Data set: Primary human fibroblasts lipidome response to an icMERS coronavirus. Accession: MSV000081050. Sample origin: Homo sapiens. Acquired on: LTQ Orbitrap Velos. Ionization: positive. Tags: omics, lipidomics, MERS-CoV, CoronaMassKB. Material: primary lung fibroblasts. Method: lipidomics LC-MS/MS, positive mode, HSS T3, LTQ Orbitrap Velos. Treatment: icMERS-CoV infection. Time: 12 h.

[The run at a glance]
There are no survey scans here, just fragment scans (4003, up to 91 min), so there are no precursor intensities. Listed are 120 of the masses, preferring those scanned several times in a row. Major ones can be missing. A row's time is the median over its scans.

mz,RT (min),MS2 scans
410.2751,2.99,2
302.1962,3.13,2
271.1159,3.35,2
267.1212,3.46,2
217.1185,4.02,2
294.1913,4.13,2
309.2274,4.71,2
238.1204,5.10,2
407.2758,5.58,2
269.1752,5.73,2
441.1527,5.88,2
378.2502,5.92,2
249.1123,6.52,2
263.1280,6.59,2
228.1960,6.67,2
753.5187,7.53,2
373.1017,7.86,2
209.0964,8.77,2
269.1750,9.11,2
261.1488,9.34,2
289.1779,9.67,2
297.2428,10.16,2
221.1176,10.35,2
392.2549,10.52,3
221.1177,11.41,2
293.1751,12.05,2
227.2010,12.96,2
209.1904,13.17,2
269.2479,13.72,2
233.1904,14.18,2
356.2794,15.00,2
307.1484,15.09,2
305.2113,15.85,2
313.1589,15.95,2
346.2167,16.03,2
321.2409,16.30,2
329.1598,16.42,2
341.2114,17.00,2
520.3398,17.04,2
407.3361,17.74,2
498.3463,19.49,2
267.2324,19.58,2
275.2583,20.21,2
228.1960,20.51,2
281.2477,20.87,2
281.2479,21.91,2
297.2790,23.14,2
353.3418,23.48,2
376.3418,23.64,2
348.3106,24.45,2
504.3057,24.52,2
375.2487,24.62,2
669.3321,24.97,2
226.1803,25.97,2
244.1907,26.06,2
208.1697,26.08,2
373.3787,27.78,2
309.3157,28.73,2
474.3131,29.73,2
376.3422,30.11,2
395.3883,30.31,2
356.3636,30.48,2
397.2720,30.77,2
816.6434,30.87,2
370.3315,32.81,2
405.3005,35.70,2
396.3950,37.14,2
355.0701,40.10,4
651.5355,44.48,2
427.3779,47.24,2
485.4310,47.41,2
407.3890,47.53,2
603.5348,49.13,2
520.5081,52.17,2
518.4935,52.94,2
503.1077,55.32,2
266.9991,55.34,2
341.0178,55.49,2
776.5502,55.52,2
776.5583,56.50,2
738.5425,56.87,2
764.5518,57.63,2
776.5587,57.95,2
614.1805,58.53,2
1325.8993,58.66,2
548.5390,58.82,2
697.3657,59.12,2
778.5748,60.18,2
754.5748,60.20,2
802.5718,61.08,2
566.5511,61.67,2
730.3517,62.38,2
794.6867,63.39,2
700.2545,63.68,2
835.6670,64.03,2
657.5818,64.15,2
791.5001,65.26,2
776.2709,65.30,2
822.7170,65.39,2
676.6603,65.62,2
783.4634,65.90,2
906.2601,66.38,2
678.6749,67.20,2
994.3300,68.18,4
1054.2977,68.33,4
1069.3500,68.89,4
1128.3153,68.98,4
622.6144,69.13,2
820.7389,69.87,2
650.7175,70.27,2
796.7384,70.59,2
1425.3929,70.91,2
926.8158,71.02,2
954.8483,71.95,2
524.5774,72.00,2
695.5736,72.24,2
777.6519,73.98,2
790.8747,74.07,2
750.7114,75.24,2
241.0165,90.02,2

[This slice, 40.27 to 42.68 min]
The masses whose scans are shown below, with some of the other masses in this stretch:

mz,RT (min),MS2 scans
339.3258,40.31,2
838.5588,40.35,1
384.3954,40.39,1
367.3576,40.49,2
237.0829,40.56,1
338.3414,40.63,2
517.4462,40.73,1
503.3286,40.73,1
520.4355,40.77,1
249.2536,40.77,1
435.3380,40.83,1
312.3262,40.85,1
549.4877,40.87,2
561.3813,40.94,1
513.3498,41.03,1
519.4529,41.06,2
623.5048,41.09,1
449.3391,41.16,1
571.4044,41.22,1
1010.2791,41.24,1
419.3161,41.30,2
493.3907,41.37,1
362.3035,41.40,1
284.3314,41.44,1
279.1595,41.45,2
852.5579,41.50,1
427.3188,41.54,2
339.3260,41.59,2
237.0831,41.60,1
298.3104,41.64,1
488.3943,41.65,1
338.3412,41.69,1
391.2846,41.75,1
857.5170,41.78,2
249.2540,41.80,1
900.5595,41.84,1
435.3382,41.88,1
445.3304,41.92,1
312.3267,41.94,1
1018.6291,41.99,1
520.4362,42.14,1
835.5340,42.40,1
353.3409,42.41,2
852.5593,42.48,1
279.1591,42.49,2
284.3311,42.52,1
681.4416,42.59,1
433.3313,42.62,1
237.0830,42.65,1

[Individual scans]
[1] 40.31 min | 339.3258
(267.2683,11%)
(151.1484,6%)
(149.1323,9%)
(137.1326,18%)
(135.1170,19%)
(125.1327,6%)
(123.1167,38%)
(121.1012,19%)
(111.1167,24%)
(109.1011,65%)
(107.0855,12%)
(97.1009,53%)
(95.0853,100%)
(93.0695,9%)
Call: Ion formula C22H43O2+; adduct and structure open.
Annotated peaks:
  93.0695: C7H9+
  95.0853: C7H11+
  97.1009: C7H13+
  107.0855: C8H11+
  109.1011: C8H13+
  111.1167: C8H15+
  121.1012: C9H13+
  123.1167: C9H15+
  125.1327: C9H17+
  135.1170: C10H15+
  137.1326: C10H17+
  149.1323: C11H17+
  151.1484: C11H19+
  267.2683: C18H35O+ (C4H8O lost)

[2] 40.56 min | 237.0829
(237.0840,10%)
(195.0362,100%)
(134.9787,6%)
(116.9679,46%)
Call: Likely inorganic or metal-containing ion.

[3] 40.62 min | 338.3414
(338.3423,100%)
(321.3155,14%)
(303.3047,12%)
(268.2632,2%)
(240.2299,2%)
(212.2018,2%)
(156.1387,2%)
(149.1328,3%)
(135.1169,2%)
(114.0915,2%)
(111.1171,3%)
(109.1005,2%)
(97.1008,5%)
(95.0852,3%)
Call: Ion C22H44NO+, likely [M+H]+ of C22H43NO; structure open. Likely class: Fatty Acyls.
Annotated peaks:
  95.0852: C7H11+
  97.1008: C7H13+
  109.1005: C8H13+
  111.1171: C8H15+
  114.0915: C6H12NO+
  135.1169: C10H15+
  149.1328: C11H17+
  156.1387: C9H18NO+
  212.2018: C13H26NO+
  268.2632: C17H34NO+ (C5H10 lost)
  303.3047: C22H39+ (H2O + NH3 lost)
  321.3155: C22H41O+ (NH3 lost)
  338.3423: C22H44NO+ precursor

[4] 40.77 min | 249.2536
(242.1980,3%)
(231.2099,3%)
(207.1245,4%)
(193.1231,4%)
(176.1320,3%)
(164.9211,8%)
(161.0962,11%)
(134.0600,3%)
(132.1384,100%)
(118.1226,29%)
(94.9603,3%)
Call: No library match. No confident formula. Small ions: 132.1384 C7H18NO+, 118.1226 C6H16NO+.

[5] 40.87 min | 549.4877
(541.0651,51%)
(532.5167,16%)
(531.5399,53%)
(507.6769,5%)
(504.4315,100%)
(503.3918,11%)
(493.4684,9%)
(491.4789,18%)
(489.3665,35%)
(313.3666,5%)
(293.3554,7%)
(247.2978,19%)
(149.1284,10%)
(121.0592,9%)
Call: Ion formula C35H65O4+; adduct and structure open. This scan alone may not settle the call. Some main peaks are unassigned, so the spectrum may be mixed.

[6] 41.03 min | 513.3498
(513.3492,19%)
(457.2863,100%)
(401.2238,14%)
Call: Best ion formula, uncertain: C32H50O3P+.
Annotated peaks:
  401.2238: C24H34O3P+
  457.2863: C28H42O3P+ (C4H8 lost)
  513.3492: C32H50O3P+ precursor
Candidates for C32H49O3P [M+H]+, with the chance of each:
  CC(C)COp1oc2c(C(C)(C)C)cc(C(C)(C)C)cc2c2cc(C(C)(C)C)cc(C(C)(C)C)c2o1 (0.12)
  CCCCOp1oc2c(C(C)(C)C)cc(C(C)(C)C)cc2c2cc(C(C)(C)C)cc(C(C)(C)C)c2o1 (in silico) (0.08)
  CC(C)COp1oc2c(CC(C)C)cc(CC(C)C)cc2c2cc(CC(C)C)cc(CC(C)C)c2o1 (0.04)
  something else (0.76)

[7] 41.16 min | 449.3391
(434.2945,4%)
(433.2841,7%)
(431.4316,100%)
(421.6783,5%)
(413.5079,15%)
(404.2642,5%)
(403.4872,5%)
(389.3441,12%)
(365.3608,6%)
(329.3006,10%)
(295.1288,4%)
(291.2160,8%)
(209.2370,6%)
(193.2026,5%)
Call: Best ion formula, uncertain: C26H45N2O4+. This scan alone may not settle the call. Some main peaks are unassigned, so the spectrum may be mixed.

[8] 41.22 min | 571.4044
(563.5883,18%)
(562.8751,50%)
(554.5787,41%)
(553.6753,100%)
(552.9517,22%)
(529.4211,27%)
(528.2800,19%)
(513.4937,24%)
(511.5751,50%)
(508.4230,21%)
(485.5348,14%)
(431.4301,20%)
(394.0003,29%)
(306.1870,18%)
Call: Best ion formula, uncertain: C35H56ClN2O2+. This scan alone may not settle the call. Some main peaks are unassigned, so the spectrum may be mixed.

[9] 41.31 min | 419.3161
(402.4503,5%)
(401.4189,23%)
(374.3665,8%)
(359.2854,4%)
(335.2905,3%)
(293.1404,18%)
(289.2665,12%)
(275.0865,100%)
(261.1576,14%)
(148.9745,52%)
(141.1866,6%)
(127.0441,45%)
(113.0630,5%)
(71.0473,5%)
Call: Ion formula C26H43O4+; adduct and structure open. This scan alone may not settle the call. Some main peaks are unassigned, so the spectrum may be mixed.

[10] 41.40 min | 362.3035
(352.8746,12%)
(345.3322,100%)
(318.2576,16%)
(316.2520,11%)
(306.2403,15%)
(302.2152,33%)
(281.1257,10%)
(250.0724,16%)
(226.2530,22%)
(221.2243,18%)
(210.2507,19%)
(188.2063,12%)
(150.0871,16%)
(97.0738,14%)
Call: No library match. No confident formula. Precursor loses C4H8 to 306.2403.

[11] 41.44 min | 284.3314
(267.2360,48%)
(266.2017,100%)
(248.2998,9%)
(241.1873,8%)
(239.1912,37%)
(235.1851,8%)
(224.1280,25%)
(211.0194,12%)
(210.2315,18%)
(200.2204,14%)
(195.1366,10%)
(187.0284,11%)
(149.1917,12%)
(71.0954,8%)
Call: Ion formula C19H42N+; adduct and structure open. This scan alone may not settle the call.

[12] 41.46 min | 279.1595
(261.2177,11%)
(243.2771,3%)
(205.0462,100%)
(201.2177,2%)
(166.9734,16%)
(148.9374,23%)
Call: Ion formula C16H23O4+; adduct and structure open. This scan alone may not settle the call. Some main peaks are unassigned, so the spectrum may be mixed.

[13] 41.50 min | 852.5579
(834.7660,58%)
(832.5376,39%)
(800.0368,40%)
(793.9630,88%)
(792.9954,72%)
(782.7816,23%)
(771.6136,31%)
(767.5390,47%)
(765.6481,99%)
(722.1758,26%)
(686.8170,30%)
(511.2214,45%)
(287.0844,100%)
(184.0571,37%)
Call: Best ion formula, uncertain: C43H83NO13P+. This ion alone may not settle the call. Some main peaks are unassigned, so the spectrum may be mixed.

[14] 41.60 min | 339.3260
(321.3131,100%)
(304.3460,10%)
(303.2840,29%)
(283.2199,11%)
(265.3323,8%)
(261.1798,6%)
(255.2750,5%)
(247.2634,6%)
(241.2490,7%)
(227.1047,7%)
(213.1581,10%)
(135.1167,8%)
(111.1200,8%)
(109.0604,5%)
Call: Best ion formula, uncertain: C22H43O2+.

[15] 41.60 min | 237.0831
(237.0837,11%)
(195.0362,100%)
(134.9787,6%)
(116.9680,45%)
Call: Likely inorganic or metal-containing ion.

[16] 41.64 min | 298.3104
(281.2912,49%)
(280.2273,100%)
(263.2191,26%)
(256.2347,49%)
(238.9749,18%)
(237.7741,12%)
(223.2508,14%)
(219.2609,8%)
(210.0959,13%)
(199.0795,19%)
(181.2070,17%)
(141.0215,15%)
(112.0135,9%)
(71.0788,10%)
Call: Best ion formula, uncertain: C19H40NO+. Some main peaks are unassigned, so the spectrum may be mixed.

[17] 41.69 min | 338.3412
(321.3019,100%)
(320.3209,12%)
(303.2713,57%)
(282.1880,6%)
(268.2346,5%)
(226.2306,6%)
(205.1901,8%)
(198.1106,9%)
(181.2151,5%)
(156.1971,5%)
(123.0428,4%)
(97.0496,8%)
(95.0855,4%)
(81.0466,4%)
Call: Best ion formula, uncertain: C22H44NO+.

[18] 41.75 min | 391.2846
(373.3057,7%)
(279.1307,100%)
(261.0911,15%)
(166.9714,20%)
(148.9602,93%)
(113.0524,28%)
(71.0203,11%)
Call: Best ion formula, uncertain: C24H39O4+. This ion alone may not settle the call. Some main peaks are unassigned, so the spectrum may be mixed.

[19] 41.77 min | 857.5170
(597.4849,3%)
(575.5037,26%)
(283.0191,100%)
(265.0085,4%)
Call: Ion C43H79NaO13P+, likely [M+Na]+ of C43H79O13P; structure open.
Annotated peaks:
  283.0191: C6H13NaO9P+

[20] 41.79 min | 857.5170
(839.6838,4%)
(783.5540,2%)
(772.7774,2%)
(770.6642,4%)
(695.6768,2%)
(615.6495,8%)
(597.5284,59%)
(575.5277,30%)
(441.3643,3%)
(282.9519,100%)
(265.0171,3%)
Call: Ion formula C43H79NaO13P+; adduct and structure open. This scan alone may not settle the call.

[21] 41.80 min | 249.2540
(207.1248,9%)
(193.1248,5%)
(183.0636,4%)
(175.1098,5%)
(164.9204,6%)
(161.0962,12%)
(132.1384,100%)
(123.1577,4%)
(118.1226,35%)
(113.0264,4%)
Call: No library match. No confident formula. Small ions: 132.1384 C7H18NO+, 118.1226 C6H16NO+.

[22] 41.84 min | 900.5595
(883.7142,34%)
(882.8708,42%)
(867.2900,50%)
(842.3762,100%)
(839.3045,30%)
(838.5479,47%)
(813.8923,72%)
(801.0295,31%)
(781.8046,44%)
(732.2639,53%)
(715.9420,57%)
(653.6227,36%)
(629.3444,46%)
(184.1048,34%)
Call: Best ion formula, uncertain: C47H83NO13P+. Some main peaks are unassigned, so the spectrum may be mixed.

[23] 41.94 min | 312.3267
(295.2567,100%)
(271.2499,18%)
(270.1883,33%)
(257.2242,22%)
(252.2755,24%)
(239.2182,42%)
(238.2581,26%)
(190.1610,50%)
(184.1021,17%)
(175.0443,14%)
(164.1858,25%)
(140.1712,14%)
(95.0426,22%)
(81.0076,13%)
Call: Best ion formula, uncertain: C20H42NO+. This scan alone may not settle the call. Some main peaks are unassigned, so the spectrum may be mixed.

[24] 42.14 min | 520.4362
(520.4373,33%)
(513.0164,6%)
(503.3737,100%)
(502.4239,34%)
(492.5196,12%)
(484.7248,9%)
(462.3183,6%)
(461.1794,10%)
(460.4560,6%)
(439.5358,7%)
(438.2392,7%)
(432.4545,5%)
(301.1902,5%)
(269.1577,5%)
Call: Best ion formula, uncertain: C32H58NO4+. Some main peaks are unassigned, so the spectrum may be mixed.

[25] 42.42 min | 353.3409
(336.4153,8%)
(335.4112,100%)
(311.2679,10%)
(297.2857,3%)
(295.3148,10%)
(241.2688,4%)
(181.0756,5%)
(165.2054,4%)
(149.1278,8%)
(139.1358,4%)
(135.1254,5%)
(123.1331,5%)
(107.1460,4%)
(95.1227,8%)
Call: Ion formula C23H45O2+; adduct and structure open. This scan alone may not settle the call. Some main peaks are unassigned, so the spectrum may be mixed.

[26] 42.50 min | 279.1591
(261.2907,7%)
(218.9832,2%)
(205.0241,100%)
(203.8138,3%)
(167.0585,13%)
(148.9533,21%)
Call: Ion formula C16H23O4+; adduct and structure open. This scan alone may not settle the call. Some main peaks are unassigned, so the spectrum may be mixed.

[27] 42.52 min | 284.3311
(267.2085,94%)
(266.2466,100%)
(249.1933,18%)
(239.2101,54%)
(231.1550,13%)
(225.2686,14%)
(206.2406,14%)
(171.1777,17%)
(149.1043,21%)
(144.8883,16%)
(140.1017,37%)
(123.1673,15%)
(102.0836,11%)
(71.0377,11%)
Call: Best ion formula, uncertain: C19H42N+. Some main peaks are unassigned, so the spectrum may be mixed.

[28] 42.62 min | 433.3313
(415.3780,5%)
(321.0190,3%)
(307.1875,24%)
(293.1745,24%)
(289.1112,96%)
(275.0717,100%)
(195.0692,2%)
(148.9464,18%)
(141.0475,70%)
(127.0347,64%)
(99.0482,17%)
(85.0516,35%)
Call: Best ion formula, uncertain: C27H45O4+. This scan alone may not settle the call. Some main peaks are unassigned, so the spectrum may be mixed.

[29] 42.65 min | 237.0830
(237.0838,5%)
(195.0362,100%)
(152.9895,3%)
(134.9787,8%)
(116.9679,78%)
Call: Likely inorganic or metal-containing ion.

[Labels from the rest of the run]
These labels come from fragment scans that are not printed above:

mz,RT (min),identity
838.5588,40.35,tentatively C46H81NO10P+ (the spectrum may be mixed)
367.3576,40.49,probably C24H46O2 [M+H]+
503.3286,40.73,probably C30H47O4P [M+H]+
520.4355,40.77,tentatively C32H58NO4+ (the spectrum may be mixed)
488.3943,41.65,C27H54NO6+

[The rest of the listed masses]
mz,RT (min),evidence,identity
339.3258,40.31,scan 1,C22H43O2+
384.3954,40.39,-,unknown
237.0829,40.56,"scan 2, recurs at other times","probably an inorganic or metal-containing ion (perhaps background, or a peak's tail)"
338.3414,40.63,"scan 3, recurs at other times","probably C22H43NO [M+H]+ (perhaps background, or a peak's tail)"
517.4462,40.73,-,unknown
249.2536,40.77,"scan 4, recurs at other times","unknown (perhaps background, or a peak's tail)"
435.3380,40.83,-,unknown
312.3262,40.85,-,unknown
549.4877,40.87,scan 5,probably C35H65O4+ (the spectrum may be mixed)
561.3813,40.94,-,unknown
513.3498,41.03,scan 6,tentatively C32H50O3P+
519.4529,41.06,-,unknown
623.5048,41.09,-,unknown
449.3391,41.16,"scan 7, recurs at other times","tentatively C26H45N2O4+ (the spectrum may be mixed) (perhaps background, or a peak's tail)"
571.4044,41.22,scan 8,tentatively C35H56ClN2O2+ (the spectrum may be mixed)
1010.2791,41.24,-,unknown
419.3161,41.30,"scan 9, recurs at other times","probably C26H43O4+ (the spectrum may be mixed) (perhaps background, or a peak's tail)"
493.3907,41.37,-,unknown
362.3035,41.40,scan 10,unknown
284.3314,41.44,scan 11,probably C19H42N+
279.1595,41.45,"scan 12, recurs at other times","probably C16H23O4+ (the spectrum may be mixed) (perhaps background, or a peak's tail)"
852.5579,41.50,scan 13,tentatively C43H83NO13P+ (the spectrum may be mixed)
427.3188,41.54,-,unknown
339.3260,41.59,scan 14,tentatively C22H43O2+
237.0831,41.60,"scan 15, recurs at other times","probably an inorganic or metal-containing ion (perhaps background, or a peak's tail)"
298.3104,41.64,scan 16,tentatively C19H40NO+ (the spectrum may be mixed)
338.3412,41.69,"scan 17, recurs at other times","tentatively C22H44NO+ (perhaps background, or a peak's tail)"
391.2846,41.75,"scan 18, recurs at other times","tentatively C24H39O4+ (the spectrum may be mixed) (perhaps background, or a peak's tail)"
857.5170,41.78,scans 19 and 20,probably C43H79O13P [M+Na]+
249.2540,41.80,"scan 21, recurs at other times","unknown (perhaps background, or a peak's tail)"
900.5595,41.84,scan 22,tentatively C47H83NO13P+ (the spectrum may be mixed)
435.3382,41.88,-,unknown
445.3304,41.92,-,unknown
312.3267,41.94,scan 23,tentatively C20H42NO+ (the spectrum may be mixed)
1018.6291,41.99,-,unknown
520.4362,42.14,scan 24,tentatively C32H58NO4+ (the spectrum may be mixed)
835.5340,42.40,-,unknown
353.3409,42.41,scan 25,probably C23H45O2+ (the spectrum may be mixed)
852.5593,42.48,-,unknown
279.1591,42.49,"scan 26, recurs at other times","probably C16H23O4+ (the spectrum may be mixed) (perhaps background, or a peak's tail)"
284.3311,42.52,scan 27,tentatively C19H42N+ (the spectrum may be mixed)
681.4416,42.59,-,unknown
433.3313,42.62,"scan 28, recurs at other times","tentatively C27H45O4+ (the spectrum may be mixed) (perhaps background, or a peak's tail)"
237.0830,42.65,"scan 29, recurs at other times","probably an inorganic or metal-containing ion (perhaps background, or a peak's tail)"